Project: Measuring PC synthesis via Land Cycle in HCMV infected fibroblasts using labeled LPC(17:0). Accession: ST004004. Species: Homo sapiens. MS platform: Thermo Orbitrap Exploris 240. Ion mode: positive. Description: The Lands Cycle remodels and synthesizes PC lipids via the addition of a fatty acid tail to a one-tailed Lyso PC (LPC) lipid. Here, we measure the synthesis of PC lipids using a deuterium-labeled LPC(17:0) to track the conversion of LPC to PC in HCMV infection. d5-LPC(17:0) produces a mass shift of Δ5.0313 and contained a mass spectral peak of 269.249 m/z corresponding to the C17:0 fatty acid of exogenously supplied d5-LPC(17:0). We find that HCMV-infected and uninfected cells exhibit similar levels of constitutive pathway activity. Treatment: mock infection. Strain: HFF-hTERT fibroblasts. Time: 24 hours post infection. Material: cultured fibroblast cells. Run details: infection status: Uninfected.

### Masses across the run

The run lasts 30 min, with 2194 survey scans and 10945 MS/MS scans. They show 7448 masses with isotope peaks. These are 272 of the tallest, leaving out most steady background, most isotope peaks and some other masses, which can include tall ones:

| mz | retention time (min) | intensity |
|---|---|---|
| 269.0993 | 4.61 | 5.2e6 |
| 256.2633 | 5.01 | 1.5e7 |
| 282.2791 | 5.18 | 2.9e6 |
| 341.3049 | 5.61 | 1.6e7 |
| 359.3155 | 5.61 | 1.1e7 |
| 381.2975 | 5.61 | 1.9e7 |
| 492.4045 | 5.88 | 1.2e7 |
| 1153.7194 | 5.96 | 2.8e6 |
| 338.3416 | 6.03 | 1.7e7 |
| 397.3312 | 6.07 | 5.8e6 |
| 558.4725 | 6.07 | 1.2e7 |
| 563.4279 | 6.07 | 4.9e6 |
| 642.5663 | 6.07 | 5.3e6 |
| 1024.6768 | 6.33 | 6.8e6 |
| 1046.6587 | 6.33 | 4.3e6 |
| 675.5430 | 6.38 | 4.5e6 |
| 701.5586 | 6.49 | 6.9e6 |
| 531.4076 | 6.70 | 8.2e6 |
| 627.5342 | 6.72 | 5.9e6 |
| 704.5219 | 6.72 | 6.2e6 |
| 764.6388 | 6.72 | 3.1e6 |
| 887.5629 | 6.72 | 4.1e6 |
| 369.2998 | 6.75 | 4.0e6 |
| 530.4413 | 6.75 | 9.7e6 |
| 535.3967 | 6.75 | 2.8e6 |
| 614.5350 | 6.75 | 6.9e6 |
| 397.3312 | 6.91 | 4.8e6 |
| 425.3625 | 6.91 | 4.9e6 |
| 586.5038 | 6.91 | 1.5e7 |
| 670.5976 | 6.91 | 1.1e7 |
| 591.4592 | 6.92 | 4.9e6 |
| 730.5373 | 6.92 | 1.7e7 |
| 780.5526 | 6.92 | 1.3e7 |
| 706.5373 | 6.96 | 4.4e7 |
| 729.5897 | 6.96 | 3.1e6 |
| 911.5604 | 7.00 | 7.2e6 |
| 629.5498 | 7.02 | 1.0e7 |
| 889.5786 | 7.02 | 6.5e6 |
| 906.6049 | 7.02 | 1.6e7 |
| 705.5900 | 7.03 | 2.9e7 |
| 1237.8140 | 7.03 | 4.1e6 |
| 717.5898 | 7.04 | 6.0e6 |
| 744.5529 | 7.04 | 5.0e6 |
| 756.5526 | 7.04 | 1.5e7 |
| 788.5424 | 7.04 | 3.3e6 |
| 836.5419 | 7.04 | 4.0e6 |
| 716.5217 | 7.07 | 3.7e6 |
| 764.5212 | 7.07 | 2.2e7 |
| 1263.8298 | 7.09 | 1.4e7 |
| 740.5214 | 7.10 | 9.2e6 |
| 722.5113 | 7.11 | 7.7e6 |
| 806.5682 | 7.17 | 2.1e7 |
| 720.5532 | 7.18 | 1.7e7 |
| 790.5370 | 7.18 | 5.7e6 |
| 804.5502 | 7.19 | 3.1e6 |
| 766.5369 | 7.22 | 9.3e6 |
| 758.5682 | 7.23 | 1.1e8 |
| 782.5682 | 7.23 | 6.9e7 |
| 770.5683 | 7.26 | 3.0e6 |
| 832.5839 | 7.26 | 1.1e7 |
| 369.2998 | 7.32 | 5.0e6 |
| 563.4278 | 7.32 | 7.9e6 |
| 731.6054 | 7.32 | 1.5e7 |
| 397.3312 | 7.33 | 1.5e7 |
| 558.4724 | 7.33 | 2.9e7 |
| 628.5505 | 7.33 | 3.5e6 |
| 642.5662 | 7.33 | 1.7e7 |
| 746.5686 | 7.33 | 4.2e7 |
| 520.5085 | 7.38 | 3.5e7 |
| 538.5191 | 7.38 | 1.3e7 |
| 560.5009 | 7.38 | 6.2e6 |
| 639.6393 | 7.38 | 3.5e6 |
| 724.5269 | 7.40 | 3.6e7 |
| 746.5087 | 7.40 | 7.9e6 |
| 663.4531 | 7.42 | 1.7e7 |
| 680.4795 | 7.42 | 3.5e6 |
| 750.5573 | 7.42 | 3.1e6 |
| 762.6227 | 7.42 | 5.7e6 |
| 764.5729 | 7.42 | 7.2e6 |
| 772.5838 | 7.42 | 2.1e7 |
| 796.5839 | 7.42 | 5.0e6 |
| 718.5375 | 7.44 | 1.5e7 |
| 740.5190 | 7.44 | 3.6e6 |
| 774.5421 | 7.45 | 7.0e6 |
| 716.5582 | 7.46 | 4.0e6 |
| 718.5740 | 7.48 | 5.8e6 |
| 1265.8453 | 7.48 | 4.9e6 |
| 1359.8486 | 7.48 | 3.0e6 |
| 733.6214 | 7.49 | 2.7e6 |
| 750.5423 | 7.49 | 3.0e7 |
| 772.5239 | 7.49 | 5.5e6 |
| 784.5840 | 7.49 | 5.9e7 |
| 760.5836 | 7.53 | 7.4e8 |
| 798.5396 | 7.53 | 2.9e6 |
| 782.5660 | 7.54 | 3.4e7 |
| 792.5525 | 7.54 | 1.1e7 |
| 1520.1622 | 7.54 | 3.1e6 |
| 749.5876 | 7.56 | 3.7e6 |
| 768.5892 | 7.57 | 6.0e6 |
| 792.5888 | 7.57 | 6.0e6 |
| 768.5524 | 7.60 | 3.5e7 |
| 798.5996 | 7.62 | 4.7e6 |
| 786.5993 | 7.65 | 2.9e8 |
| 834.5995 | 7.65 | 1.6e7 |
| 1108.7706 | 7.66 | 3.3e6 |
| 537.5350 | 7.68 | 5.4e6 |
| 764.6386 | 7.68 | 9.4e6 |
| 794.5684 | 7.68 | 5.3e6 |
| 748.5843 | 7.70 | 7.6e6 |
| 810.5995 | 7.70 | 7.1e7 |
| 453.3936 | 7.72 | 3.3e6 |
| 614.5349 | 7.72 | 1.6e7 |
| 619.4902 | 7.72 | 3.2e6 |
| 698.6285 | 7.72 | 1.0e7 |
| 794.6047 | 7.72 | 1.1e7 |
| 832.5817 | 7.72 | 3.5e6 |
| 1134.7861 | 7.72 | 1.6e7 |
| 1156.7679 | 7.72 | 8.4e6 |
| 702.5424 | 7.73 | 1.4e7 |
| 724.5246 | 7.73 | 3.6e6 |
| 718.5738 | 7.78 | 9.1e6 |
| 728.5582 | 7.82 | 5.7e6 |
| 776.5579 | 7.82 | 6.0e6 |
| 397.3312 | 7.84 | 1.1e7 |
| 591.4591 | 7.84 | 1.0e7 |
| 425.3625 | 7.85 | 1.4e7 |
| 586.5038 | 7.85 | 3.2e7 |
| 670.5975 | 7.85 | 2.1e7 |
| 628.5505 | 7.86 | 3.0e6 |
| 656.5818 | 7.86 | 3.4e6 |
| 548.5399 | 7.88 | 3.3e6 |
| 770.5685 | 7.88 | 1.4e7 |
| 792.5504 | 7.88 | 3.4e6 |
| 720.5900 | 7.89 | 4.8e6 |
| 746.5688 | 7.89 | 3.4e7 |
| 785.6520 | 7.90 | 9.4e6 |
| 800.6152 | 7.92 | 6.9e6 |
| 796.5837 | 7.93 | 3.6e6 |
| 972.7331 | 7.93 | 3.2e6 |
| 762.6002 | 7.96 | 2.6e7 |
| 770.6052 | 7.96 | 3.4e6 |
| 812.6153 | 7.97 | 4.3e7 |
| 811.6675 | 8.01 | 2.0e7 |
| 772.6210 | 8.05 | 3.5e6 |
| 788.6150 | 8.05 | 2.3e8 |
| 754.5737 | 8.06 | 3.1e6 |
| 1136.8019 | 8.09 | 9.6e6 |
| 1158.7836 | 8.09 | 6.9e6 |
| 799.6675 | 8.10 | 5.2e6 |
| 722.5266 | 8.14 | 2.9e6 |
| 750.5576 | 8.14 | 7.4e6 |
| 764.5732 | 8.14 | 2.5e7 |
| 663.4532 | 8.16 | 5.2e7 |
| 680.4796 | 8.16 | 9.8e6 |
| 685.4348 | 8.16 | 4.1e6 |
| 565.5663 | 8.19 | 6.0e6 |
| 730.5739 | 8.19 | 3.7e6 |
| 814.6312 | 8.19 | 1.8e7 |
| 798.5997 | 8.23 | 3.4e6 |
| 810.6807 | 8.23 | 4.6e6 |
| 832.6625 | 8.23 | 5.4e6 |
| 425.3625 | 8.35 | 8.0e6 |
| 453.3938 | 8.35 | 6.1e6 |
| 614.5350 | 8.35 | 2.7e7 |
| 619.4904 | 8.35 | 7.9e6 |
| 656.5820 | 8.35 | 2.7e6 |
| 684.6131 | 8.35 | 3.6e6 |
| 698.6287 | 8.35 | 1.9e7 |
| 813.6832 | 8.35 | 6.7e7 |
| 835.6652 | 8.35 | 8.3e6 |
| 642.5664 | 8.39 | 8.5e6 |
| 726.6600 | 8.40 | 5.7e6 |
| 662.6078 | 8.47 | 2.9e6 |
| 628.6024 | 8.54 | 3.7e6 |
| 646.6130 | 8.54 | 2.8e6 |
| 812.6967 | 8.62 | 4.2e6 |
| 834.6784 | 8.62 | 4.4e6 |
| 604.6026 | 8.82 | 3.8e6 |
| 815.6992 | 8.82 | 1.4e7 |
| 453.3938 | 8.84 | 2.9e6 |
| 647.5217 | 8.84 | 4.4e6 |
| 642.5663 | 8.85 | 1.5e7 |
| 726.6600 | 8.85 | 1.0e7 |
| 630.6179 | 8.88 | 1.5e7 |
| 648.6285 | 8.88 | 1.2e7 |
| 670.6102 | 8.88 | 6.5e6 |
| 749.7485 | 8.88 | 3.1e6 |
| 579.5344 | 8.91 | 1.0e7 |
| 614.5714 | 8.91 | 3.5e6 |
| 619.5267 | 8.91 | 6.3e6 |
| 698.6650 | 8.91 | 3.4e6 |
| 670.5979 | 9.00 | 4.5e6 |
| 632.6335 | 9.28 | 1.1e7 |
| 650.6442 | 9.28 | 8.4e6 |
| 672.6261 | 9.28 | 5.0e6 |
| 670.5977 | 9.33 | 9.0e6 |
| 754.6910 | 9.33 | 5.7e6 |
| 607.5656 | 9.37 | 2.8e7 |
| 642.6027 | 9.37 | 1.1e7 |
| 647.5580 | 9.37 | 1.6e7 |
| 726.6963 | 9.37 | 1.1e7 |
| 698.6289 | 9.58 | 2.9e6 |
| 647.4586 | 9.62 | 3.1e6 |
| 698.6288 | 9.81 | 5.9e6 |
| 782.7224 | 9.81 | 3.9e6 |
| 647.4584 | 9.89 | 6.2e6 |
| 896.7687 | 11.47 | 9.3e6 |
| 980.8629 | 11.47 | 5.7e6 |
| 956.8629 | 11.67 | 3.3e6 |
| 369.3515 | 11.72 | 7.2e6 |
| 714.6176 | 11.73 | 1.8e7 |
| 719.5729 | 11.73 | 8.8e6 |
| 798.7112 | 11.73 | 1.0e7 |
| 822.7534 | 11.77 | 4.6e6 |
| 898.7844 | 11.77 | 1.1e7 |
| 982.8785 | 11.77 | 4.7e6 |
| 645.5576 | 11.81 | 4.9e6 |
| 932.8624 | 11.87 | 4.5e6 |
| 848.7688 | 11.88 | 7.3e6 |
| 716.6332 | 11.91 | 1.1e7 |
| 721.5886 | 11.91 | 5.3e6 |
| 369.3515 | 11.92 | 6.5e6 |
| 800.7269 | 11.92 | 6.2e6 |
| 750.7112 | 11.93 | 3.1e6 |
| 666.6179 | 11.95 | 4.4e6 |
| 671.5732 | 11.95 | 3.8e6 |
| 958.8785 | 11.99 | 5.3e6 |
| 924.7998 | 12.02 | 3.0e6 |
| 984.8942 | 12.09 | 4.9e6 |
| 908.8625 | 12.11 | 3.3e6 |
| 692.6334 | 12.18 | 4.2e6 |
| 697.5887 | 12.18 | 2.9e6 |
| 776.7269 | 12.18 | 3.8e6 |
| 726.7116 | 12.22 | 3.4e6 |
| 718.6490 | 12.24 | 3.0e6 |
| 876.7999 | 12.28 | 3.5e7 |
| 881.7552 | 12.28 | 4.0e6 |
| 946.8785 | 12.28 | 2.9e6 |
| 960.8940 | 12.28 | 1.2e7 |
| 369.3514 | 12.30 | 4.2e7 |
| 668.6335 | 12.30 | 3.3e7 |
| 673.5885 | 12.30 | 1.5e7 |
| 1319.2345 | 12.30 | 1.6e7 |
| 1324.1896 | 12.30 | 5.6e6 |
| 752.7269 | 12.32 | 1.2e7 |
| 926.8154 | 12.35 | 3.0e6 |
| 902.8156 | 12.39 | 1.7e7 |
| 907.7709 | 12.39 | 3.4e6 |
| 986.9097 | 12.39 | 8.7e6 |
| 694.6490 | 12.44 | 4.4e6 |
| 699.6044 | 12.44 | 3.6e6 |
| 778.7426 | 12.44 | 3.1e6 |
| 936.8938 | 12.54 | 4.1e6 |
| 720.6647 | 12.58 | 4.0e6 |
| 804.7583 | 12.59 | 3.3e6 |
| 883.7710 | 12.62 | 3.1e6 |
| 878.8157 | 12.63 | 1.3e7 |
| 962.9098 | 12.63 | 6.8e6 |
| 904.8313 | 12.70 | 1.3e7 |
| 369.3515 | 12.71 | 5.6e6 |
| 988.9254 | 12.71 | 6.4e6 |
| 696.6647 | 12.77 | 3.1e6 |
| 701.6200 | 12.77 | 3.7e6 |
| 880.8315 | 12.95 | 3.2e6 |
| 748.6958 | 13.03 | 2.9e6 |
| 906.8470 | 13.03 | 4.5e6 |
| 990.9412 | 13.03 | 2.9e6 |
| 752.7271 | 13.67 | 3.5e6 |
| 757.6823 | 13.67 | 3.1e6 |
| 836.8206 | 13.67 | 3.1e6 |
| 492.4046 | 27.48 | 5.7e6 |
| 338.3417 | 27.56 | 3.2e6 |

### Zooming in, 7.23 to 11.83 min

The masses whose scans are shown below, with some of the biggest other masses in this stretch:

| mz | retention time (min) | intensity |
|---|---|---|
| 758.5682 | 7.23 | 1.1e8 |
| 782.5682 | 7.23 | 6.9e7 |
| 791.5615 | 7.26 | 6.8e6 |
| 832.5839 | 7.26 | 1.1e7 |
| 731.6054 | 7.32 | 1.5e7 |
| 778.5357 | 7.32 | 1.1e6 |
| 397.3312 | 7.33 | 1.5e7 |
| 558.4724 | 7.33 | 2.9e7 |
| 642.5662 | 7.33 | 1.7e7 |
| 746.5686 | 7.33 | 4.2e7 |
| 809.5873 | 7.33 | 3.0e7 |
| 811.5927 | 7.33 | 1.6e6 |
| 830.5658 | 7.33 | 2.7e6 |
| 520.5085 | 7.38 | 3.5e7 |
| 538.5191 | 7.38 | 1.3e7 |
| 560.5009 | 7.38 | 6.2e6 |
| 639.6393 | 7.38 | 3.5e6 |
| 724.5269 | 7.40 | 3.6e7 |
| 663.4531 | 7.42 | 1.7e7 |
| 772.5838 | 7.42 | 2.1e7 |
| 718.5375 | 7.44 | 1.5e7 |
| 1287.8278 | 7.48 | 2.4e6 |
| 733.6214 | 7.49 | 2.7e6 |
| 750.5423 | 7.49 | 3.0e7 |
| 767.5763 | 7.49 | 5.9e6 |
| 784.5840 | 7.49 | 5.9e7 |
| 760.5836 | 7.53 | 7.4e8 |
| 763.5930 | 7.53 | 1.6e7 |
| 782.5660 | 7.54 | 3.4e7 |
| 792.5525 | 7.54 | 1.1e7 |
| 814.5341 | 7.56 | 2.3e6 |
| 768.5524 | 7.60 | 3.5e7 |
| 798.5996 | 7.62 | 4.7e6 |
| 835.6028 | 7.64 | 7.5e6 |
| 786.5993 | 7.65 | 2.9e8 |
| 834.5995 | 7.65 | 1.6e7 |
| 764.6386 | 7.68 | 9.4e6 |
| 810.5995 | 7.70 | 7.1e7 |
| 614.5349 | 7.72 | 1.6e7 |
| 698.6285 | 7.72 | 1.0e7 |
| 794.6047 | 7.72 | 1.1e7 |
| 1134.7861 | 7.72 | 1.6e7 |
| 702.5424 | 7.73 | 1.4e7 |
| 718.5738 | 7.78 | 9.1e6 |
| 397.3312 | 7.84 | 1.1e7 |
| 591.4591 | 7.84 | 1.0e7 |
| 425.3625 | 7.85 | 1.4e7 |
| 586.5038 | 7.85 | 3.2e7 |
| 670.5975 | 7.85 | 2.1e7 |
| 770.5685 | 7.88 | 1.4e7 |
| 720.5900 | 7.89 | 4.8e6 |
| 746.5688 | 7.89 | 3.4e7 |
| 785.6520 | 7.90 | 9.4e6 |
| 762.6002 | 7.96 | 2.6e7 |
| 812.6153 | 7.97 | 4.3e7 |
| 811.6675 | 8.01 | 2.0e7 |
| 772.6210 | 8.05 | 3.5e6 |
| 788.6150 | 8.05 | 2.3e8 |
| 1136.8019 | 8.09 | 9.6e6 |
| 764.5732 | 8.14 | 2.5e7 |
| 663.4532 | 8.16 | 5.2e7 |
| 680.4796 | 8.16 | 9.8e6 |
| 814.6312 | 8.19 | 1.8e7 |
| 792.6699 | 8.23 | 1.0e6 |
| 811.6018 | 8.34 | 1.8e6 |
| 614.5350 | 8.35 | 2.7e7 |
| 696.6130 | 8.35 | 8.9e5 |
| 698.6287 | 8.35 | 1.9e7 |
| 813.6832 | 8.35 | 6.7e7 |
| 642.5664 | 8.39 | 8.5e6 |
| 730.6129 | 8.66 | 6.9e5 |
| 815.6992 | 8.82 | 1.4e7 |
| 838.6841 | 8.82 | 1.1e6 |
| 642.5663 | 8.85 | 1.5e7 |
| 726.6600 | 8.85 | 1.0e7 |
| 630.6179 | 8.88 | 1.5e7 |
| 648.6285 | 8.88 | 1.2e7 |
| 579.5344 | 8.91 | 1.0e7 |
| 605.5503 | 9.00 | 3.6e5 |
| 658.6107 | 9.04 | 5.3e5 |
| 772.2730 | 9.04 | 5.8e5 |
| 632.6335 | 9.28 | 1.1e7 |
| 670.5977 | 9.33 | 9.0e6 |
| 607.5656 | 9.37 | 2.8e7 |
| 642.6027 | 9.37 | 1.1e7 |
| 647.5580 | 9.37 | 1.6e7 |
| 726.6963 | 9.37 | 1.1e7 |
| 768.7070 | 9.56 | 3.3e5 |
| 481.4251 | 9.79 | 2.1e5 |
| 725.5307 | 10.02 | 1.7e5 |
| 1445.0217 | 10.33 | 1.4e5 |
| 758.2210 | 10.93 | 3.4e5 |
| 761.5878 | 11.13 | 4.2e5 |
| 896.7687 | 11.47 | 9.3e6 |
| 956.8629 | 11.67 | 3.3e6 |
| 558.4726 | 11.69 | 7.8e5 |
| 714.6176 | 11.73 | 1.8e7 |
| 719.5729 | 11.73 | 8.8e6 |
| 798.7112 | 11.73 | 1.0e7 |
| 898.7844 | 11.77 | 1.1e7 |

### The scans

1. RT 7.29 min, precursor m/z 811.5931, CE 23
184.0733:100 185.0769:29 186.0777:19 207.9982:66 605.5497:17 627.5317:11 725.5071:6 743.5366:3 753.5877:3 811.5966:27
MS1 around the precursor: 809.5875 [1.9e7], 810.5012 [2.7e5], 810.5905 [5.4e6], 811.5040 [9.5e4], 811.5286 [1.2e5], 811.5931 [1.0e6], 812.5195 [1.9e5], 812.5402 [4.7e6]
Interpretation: Best ion formula, uncertain: C45H84N2O8P+. This ion alone may not settle the call.

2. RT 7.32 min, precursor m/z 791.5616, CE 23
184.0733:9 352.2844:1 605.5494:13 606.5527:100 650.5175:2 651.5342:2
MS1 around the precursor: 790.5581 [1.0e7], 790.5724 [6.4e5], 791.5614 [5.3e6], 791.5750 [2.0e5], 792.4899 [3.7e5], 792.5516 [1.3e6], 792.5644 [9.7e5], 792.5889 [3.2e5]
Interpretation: Best ion formula, uncertain: C42H81NO10P+. The selected precursor is its M+1 isotope peak.

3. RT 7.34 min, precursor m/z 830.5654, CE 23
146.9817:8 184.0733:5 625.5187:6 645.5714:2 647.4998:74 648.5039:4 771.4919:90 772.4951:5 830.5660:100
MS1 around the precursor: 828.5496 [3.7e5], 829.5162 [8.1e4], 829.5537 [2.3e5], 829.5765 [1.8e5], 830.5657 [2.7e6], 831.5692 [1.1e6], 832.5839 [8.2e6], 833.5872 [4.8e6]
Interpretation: C46H82NNaO8P+; most likely C46H82NO8P as [M+Na]+. No structure assigned. Confidence 0.75. Likely class: Glycerophospholipids.
Fragment ions:
- 830.5660 C46H82NNaO8P+ (precursor)
- 771.4919 C43H73NaO8P+
- 625.5187 C41H69O4+
- 146.9817 C2H5NaO4P+

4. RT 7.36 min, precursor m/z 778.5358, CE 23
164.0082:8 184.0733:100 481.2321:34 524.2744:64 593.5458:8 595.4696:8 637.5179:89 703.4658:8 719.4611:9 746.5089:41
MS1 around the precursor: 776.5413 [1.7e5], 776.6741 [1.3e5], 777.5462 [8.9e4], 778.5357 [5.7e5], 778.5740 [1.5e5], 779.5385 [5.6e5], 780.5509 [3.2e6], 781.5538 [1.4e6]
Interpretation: Composition C44H77NO8P+; not identified further. Confidence 0.97. Likely class: Glycerophospholipids. A better scan would help confirm this.
Fragment ions:
- 637.5179 C42H69O4+
- 595.4696 C32H68O7P+
- 184.0733 C5H15NO4P+

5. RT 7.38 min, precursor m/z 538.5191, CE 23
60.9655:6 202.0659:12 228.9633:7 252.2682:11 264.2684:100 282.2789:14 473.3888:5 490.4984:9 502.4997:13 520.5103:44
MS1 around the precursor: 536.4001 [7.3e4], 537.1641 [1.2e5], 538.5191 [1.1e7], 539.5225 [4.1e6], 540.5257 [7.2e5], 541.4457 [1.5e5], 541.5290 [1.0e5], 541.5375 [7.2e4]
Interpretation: Fragments are those of a ceramide. Mass fits Cer 18:1;O2/16:0, C34H67NO3, as [M+H]+.
Fragment ions:
- 520.5103 C34H66NO2+
- 502.4997 C34H64NO+
- 490.4984 C33H64NO+
- 282.2789 C18H36NO+
- 264.2684 C18H34N+
- 252.2682 C17H34N+

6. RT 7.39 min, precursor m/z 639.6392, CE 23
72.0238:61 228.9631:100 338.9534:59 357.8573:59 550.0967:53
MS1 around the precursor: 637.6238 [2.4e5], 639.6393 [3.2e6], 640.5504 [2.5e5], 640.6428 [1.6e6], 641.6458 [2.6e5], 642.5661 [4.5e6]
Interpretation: Likely inorganic or metal-containing ion. Confidence 0.65.

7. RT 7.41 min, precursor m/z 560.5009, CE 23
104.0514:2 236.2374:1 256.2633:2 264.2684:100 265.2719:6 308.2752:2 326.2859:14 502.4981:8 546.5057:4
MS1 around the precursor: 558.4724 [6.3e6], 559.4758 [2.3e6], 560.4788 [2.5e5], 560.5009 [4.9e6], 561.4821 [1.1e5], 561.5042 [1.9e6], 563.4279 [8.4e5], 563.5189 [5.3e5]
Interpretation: Elutes with scan 5, and together they fit one molecule, C34H67NO3, as [M+H]+ there and [M+Na]+ here. Likely the lipid Cer 34:1;O2 (C34H67NO3, [M+Na]+). This ion alone may not settle the call. Confidence 0.77.
Fragment ions:
- 502.4981 C34H64NO+
- 264.2684 C18H34N+

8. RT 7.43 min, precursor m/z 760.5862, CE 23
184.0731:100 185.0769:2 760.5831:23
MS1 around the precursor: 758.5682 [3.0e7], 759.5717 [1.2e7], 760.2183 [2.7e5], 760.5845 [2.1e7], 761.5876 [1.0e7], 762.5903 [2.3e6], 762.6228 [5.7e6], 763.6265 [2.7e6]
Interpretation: C42H83NO8P+; most likely C42H82NO8P as [M+H]+. No structure assigned. Confidence 0.84. Likely class: Glycerophospholipids. A better scan would help confirm this.
Fragment ions:
- 760.5831 C42H83NO8P+ (precursor)
- 184.0731 C5H15NO4P+

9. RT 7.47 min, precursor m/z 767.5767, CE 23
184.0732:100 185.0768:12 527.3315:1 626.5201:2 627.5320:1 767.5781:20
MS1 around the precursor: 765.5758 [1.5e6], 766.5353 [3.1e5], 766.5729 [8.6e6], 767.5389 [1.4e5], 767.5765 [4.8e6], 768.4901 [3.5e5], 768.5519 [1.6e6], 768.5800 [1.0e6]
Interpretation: Composition C44H81NO7P+; not identified further. Confidence 0.90. Likely class: Glycerophospholipids. The selected precursor is its M+1 isotope peak.

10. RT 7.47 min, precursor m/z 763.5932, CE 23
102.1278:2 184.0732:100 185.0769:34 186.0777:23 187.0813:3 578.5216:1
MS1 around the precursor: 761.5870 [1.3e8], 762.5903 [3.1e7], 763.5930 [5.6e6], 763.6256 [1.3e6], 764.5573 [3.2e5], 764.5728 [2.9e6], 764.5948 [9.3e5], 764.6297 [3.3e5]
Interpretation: Best ion formula, uncertain: C41H84N2O8P+. Confidence 0.68.
Fragment ions:
- 184.0732 C5H15NO4P+

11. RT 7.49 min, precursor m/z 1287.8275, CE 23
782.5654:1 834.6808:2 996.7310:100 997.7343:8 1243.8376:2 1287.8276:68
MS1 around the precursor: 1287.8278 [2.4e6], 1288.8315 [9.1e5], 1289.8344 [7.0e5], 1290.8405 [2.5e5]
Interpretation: C65H120N2NaO21+; most likely C65H120N2O21 as [M+Na]+. No structure assigned. Confidence 0.82.
Ranked candidates for C65H120N2O21 [M+Na]+:
- GM3 d18:1/24:0, CCCCCCCCCCCCCC=CC(O)C(COC1OC(CO)C(OC2OC(CO)C(O)C(OC3(C(=O)O)CC(O)C(NC(C)=O)C(C(O)C(O)CO)O3)C2O)C(O)C1O)NC(=O)CCCCCCCCCCCCCCCCCCCCCCC 0.14
- CCCCCCCCCCCCCCCCCCCCCC=CC(O)C(COC1OC(CO)C(OC2OC(CO)C(O)C(OC3(C(=O)O)CC(O)C(NC(C)=O)C(C(O)C(O)CO)O3)C2O)C(O)C1O)NC(=O)CCCCCCCCCCCCCCC 0.05
- CCCCCCCCCCCCCCCCCCCC=CC(O)C(COC1OC(CO)C(OC2OC(CO)C(O)C(OC3(C(=O)O)CC(O)C(NC(C)=O)C(C(O)C(O)CO)O3)C2O)C(O)C1O)NC(=O)CCCCCCCCCCCCCCCCC 0.04
- GM3 d20:1/22:0, CCCCCCCCCCCCCCCC=CC(O)C(COC1OC(CO)C(OC2OC(CO)C(O)C(OC3(C(=O)O)CC(O)C(NC(C)=O)C(C(O)C(O)CO)O3)C2O)C(O)C1O)NC(=O)CCCCCCCCCCCCCCCCCCCCC 0.03
- not listed 0.74

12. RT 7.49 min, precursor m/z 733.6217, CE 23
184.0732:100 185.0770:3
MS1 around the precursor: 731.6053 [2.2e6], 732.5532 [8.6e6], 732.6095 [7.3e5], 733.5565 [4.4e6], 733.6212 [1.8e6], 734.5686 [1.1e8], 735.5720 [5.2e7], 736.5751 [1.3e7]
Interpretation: C41H86N2O6P+; most likely C41H85N2O6P as [M+H]+. No structure assigned. Confidence 1.00. Likely class: Sphingolipids. The spectrum may be mixed.
Fragment ions:
- 184.0732 C5H15NO4P+

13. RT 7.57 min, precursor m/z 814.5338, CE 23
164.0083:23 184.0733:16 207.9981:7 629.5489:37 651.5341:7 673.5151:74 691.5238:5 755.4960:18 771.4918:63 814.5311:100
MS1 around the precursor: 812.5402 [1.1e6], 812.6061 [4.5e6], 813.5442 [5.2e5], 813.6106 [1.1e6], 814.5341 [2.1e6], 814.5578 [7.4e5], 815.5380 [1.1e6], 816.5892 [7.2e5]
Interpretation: Best ion formula, uncertain: C45H78NNaO8P+. Confidence 0.82. Likely class: Glycerophospholipids.
Fragment ions:
- 814.5311 C45H78NNaO8P+ (precursor)
- 771.4918 C43H73NaO8P+
- 755.4960 C43H73NaO7P+
- 207.9981 C3H8NNaO6P+
- 164.0083 C2H8NNaO4P+

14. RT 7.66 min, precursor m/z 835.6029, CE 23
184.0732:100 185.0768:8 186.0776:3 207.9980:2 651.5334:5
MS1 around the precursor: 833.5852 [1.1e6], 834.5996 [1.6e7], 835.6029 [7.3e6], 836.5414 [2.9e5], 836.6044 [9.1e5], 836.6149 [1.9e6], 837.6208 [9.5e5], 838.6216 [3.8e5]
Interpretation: Likely the lipid PC 40:6 (C48H84NO8P, [M+H]+). The selected precursor is its M+1 isotope peak. Confidence 0.85.

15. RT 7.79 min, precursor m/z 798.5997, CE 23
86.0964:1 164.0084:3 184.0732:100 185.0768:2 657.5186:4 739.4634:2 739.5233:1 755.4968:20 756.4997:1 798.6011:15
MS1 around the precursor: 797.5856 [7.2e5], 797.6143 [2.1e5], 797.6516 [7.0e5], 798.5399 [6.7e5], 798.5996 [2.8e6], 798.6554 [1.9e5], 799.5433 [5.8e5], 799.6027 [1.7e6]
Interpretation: Best ion formula, uncertain: C45H85NO8P+. Confidence 0.89. Likely class: Glycerophospholipids.
Fragment ions:
- 798.6011 C45H85NO8P+ (precursor)
- 184.0732 C5H15NO4P+

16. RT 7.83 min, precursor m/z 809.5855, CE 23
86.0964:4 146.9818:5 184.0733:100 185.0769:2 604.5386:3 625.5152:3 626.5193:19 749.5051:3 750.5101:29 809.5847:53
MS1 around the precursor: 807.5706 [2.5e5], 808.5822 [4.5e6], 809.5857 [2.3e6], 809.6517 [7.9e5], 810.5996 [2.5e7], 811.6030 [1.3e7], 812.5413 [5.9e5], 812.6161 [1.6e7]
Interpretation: Best ion formula, uncertain: C44H84NNaO8P+. Confidence 0.75. Likely class: Glycerophospholipids. The selected precursor is its M+1 isotope peak.

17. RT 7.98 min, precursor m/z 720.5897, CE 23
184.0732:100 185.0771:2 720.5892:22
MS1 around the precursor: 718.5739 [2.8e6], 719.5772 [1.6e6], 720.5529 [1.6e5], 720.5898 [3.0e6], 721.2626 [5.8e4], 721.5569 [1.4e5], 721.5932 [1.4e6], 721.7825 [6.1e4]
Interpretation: Likely the lipid PC O-32:0 (C40H82NO7P, [M+H]+). Confidence 0.72.
Fragment ions:
- 720.5892 C40H83NO7P+ (precursor)
- 184.0732 C5H15NO4P+

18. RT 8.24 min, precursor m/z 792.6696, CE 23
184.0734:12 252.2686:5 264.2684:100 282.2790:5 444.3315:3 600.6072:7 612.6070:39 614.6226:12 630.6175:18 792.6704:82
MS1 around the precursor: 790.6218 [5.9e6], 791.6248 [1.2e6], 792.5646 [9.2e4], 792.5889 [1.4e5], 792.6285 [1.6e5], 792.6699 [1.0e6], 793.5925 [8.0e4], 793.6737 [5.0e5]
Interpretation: Tentatively the lipid HexCer 42:2;O2 (C48H91NO8, [M+H-H2O]+). Confidence 0.60.
Fragment ions:
- 792.6704 C48H90NO7+ (precursor)
- 630.6175 C42H80NO2+
- 614.6226 C42H80NO+
- 612.6070 C42H78NO+
- 600.6072 C41H78NO+
- 282.2790 C18H36NO+
- 264.2684 C18H34N+
- 252.2686 C17H34N+

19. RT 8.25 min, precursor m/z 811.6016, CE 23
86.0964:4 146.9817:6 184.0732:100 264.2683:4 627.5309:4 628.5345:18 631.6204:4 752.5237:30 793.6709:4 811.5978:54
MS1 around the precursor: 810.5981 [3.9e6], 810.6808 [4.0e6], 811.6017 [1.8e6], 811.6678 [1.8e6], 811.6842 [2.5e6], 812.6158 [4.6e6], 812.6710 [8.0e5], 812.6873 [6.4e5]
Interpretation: Tentatively the lipid PC 38:4 (C46H84NO8P, [M+H]+). The selected precursor is its M+1 isotope peak. Confidence 0.68. The spectrum may be mixed.

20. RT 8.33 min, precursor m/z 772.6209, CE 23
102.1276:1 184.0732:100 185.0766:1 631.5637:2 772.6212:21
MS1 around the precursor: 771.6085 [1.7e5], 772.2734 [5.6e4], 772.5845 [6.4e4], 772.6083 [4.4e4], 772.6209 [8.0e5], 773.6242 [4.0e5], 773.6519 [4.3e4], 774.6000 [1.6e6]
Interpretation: Likely the lipid PC O-36:2 (C44H86NO7P, [M+H]+). Confidence 0.90.
Fragment ions:
- 772.6212 C44H87NO7P+ (precursor)
- 184.0732 C5H15NO4P+

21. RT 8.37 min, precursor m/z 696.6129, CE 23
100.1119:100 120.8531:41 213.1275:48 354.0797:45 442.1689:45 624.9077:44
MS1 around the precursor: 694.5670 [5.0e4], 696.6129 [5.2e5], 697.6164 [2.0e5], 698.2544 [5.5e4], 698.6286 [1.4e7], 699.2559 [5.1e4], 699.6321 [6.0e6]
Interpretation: Best ion formula, uncertain: C42H82NO6+.

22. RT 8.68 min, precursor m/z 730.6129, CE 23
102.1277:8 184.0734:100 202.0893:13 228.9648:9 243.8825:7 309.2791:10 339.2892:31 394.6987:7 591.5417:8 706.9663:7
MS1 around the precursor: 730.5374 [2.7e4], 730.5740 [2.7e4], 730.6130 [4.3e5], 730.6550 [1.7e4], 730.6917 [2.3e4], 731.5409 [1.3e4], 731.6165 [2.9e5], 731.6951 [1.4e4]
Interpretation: Not annotated.

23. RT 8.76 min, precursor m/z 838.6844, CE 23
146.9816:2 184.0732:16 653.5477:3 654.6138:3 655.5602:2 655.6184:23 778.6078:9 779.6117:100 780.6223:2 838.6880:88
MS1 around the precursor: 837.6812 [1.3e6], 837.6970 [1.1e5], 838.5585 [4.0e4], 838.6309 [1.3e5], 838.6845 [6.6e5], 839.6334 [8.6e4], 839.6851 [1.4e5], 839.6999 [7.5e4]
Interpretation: Composition C47H95N2NaO6P+; not identified further. The selected precursor is its M+1 isotope peak.

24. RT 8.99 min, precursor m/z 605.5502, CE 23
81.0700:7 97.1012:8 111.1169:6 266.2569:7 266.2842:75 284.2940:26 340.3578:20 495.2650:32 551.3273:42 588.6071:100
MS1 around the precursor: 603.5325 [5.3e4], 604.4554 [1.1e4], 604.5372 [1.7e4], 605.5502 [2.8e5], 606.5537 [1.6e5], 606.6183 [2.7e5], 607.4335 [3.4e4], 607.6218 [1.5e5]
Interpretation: Composition C39H73O4+; not identified further. A better scan would help confirm this. Some main peaks are unassigned, so the spectrum may be mixed.

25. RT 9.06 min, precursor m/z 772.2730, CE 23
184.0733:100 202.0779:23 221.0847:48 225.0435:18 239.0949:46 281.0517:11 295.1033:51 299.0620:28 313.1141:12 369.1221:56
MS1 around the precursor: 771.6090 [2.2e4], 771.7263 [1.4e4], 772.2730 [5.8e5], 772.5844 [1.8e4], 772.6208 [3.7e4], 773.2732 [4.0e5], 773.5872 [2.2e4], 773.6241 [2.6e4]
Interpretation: No annotation.

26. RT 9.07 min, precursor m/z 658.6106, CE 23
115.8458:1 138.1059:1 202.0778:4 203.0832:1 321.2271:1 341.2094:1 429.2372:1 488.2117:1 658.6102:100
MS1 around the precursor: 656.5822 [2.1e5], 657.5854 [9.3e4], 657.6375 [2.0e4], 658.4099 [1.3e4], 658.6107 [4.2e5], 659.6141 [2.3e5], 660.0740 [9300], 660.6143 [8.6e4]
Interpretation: Best ion formula, uncertain: C41H81NNaO3+. This ion alone may not settle the call.

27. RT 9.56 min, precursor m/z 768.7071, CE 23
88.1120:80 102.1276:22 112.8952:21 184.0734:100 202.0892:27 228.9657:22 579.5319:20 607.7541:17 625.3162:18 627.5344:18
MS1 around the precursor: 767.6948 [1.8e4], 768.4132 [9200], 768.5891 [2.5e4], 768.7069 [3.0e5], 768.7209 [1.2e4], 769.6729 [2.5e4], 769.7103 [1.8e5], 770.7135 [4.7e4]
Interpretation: Not annotated.

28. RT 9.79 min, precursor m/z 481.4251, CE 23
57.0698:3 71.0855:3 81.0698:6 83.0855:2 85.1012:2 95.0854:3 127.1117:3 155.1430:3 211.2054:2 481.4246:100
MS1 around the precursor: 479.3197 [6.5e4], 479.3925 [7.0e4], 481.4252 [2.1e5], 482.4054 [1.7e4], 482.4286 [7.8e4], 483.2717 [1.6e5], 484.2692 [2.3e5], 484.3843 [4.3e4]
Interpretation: Best ion formula, uncertain: C30H57O4+.
Fragment ions:
- 481.4246 C30H57O4+ (precursor)
- 211.2054 C14H27O+
- 155.1430 C10H19O+
- 127.1117 C8H15O+
- 95.0854 C7H11+
- 85.1012 C6H13+
- 83.0855 C6H11+
- 81.0698 C6H9+
- 71.0855 C5H11+
- 57.0698 C4H9+

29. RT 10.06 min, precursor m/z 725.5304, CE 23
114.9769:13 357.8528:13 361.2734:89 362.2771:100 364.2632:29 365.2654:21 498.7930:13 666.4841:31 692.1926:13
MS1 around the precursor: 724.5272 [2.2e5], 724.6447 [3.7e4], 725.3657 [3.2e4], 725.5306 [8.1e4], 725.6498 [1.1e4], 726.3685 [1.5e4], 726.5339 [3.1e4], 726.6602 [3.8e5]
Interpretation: Composition C41H75NO7P+; not identified further. The selected precursor is its M+1 isotope peak.

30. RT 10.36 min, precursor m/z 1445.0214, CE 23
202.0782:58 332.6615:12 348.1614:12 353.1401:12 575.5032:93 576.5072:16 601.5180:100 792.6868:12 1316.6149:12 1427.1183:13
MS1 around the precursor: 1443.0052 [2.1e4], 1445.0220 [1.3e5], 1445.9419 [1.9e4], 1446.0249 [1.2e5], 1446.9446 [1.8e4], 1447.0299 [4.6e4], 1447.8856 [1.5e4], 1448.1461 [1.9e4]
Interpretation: Best ion formula, uncertain: C79H148NO17P2+. Some main peaks are unassigned, so the spectrum may be mixed.

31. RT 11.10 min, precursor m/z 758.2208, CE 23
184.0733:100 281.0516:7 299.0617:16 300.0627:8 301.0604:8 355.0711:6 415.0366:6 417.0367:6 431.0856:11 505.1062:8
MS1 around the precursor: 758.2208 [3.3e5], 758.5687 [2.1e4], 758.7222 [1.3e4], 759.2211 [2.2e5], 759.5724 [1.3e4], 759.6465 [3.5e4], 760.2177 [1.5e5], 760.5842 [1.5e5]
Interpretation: Likely siloxane background ion. A better scan would help confirm this. Confidence 0.93.

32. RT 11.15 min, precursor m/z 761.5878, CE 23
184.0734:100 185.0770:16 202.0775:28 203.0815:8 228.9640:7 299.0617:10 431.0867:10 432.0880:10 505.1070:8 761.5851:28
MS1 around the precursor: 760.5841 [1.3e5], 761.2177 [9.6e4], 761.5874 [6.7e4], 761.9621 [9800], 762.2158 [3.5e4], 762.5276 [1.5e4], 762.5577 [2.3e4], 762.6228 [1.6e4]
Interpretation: [M+H]+ of PC 34:1, C42H82NO8P. The selected precursor is its M+1 isotope peak. Confidence 0.90. The spectrum may be mixed.

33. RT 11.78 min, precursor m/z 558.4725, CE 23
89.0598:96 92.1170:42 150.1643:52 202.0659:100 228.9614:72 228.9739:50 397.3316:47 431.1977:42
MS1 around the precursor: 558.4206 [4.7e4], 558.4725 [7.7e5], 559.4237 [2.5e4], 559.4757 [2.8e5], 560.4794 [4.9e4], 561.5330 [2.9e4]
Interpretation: Best ion formula, uncertain: C32H64NO6+. Some main peaks are unassigned, so the spectrum may be mixed.

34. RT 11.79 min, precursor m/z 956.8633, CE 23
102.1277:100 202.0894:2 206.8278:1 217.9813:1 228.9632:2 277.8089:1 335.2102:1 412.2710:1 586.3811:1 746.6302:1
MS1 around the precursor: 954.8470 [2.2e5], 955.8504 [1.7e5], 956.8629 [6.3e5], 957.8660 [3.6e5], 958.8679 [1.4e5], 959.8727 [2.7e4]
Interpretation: Best ion formula, uncertain: C61H114NO6+. Confidence 0.72. Likely class: Glycerolipids.

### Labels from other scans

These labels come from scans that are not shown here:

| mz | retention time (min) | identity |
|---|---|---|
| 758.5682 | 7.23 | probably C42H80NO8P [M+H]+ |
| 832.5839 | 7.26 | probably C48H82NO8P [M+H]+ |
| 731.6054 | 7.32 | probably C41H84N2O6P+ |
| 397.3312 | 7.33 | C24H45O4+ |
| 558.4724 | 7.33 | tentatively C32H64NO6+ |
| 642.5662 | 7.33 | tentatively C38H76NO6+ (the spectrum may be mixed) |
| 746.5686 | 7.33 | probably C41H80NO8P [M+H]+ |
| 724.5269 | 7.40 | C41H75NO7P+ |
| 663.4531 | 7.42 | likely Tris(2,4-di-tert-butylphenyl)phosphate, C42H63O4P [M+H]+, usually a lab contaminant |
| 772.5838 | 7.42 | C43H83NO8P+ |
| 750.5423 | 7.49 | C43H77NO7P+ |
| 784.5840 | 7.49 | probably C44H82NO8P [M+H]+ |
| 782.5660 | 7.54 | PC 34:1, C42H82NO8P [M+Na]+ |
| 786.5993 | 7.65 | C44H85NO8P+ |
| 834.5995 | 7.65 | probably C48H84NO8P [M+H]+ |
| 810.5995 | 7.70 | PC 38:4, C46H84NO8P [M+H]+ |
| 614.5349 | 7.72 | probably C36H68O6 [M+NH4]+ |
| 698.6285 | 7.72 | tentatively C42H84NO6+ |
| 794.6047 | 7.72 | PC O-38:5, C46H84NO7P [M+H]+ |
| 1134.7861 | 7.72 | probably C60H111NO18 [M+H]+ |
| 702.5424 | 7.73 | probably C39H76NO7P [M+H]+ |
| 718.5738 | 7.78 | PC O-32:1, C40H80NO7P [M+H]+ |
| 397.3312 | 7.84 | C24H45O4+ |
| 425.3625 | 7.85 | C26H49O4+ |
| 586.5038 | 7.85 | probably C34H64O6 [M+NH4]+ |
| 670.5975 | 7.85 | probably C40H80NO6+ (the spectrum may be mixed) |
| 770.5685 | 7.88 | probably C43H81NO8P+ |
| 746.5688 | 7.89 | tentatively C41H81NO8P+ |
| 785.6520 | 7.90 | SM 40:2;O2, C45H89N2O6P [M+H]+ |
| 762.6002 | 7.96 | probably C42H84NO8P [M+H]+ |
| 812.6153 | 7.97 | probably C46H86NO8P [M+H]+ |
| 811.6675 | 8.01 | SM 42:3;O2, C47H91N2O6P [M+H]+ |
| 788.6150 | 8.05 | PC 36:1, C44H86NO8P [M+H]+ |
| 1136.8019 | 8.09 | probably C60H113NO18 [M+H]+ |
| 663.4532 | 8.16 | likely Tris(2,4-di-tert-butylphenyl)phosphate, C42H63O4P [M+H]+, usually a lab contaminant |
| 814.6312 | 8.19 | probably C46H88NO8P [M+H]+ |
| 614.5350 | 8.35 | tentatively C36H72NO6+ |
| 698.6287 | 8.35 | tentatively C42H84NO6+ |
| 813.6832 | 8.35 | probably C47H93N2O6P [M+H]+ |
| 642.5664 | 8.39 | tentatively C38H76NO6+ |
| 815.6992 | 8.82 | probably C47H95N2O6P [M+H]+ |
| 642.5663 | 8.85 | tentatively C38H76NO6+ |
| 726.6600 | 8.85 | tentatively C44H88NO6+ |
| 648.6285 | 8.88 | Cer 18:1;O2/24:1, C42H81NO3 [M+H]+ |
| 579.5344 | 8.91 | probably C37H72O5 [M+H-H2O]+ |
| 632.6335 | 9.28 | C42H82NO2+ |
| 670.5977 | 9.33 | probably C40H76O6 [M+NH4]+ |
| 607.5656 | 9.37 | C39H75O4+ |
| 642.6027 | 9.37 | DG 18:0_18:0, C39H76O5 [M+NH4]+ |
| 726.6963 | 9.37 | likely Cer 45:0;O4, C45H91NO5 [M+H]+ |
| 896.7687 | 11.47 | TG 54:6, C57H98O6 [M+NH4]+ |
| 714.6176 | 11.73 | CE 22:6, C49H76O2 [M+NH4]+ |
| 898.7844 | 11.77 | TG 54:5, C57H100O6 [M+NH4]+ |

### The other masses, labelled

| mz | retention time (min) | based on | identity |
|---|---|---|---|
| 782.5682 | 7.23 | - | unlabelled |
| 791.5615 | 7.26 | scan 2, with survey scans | probably an isotope peak of 790.5580 |
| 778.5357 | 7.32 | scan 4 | probably C44H77NO8P+ |
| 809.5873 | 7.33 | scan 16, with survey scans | probably an isotope peak of 808.5839 |
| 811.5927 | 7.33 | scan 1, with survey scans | probably an isotope peak of 808.5839, and not the ion that its scan alone suggests |
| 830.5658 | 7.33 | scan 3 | probably C46H82NO8P [M+Na]+ |
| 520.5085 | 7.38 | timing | probably [M+H-H2O]+ of the molecule that gives 538.5191 (Cer 18:1;O2/16:0) |
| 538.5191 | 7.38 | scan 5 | Cer 18:1;O2/16:0, C34H67NO3 [M+H]+ |
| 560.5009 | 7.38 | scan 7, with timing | probably [M+Na]+ of the molecule that gives 538.5191 (Cer 18:1;O2/16:0) |
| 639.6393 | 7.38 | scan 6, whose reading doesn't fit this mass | unlabelled |
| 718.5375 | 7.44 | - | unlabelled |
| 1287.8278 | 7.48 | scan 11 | probably C65H120N2O21 [M+Na]+ |
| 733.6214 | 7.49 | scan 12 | probably C41H85N2O6P [M+H]+ (the spectrum may be mixed) |
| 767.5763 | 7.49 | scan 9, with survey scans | probably an isotope peak of 766.5729 |
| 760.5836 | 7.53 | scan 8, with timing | probably [M+H]+ of the molecule that gives 782.5660 (PC 34:1) |
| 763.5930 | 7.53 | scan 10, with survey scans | probably an isotope peak of 760.5836, and not the ion that its scan alone suggests |
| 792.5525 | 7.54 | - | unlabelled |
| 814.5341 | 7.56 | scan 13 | tentatively C45H78NNaO8P+ |
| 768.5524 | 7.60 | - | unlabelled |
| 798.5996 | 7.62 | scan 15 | tentatively C45H85NO8P+ |
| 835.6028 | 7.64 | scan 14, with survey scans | probably an isotope peak of 834.5995 |
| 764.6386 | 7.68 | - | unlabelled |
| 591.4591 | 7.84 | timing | probably [M+Na]+ of the molecule that gives 586.5038 (C34H64O6) |
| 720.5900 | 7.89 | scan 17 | likely PC O-32:0, C40H82NO7P [M+H]+ |
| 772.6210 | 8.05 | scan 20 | likely PC O-36:2, C44H86NO7P [M+H]+ |
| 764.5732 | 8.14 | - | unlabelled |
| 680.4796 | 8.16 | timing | probably [M+NH4]+ of the molecule that gives 663.4532 (likely Tris(2,4-di-tert-butylphenyl)phosphate), usually a lab contaminant |
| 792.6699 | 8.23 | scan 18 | tentatively HexCer 42:2;O2, C48H91NO8 [M+H-H2O]+ |
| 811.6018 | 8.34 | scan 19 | perhaps an isotope peak of C46H85NO8P+ |
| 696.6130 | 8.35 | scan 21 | tentatively C42H82NO6+ |
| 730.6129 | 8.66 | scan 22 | unlabelled |
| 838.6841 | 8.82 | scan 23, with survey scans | probably an isotope peak of 837.6808 |
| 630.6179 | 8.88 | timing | probably [M+H-H2O]+ of the molecule that gives 648.6285 (Cer 18:1;O2/24:1) |
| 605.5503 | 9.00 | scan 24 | probably C39H73O4+ (the spectrum may be mixed) |
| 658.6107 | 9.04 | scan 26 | tentatively C41H81NNaO3+ |
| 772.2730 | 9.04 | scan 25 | unlabelled |
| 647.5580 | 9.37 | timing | probably [M+Na]+ of the molecule that gives 642.6027 (DG 18:0_18:0) |
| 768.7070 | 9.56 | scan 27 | unlabelled |
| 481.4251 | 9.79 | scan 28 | tentatively C30H57O4+ |
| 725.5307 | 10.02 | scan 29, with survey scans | probably an isotope peak of 724.5272 |
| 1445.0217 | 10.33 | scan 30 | tentatively C79H148NO17P2+ (the spectrum may be mixed) |
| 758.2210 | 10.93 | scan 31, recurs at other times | probably a siloxane background ion (perhaps background, or a peak's tail) |
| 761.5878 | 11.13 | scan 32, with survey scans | probably an isotope peak of 760.5843 |
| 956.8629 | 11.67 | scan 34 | tentatively C61H114NO6+ |
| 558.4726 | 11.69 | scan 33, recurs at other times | tentatively C32H64NO6+ (the spectrum may be mixed) (perhaps background, or a peak's tail) |
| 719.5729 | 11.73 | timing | probably [M+Na]+ of the molecule that gives 714.6176 (CE 22:6) |
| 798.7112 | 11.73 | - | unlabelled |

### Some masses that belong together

- At 7.38 min, 3 masses probably come from one molecule, Cer 18:1;O2/16:0 (C34H67NO3): 538.5191 [M+H]+, 560.5009 [M+Na]+ and 520.5085 [M+H-H2O]+.
- At 7.54 min, 2 masses probably come from one molecule, PC 34:1 (C42H82NO8P): 782.5660 [M+Na]+ and 760.5836 [M+H]+.
- At 7.85 min, 2 masses probably come from one molecule, C34H64O6: 586.5038 [M+NH4]+ and 591.4591 [M+Na]+.
- At 8.16 min, 2 masses probably come from one molecule, likely Tris(2,4-di-tert-butylphenyl)phosphate (C42H63O4P), usually a lab contaminant: 663.4532 [M+H]+ and 680.4796 [M+NH4]+.
- At 8.88 min, 2 masses probably come from one molecule, Cer 18:1;O2/24:1 (C42H81NO3): 648.6285 [M+H]+ and 630.6179 [M+H-H2O]+.
- At 9.37 min, 2 masses probably come from one molecule, DG 18:0_18:0 (C39H76O5): 642.6027 [M+NH4]+ and 647.5580 [M+Na]+.
- At 11.73 min, 2 masses probably come from one molecule, CE 22:6 (C49H76O2): 714.6176 [M+NH4]+ and 719.5729 [M+Na]+.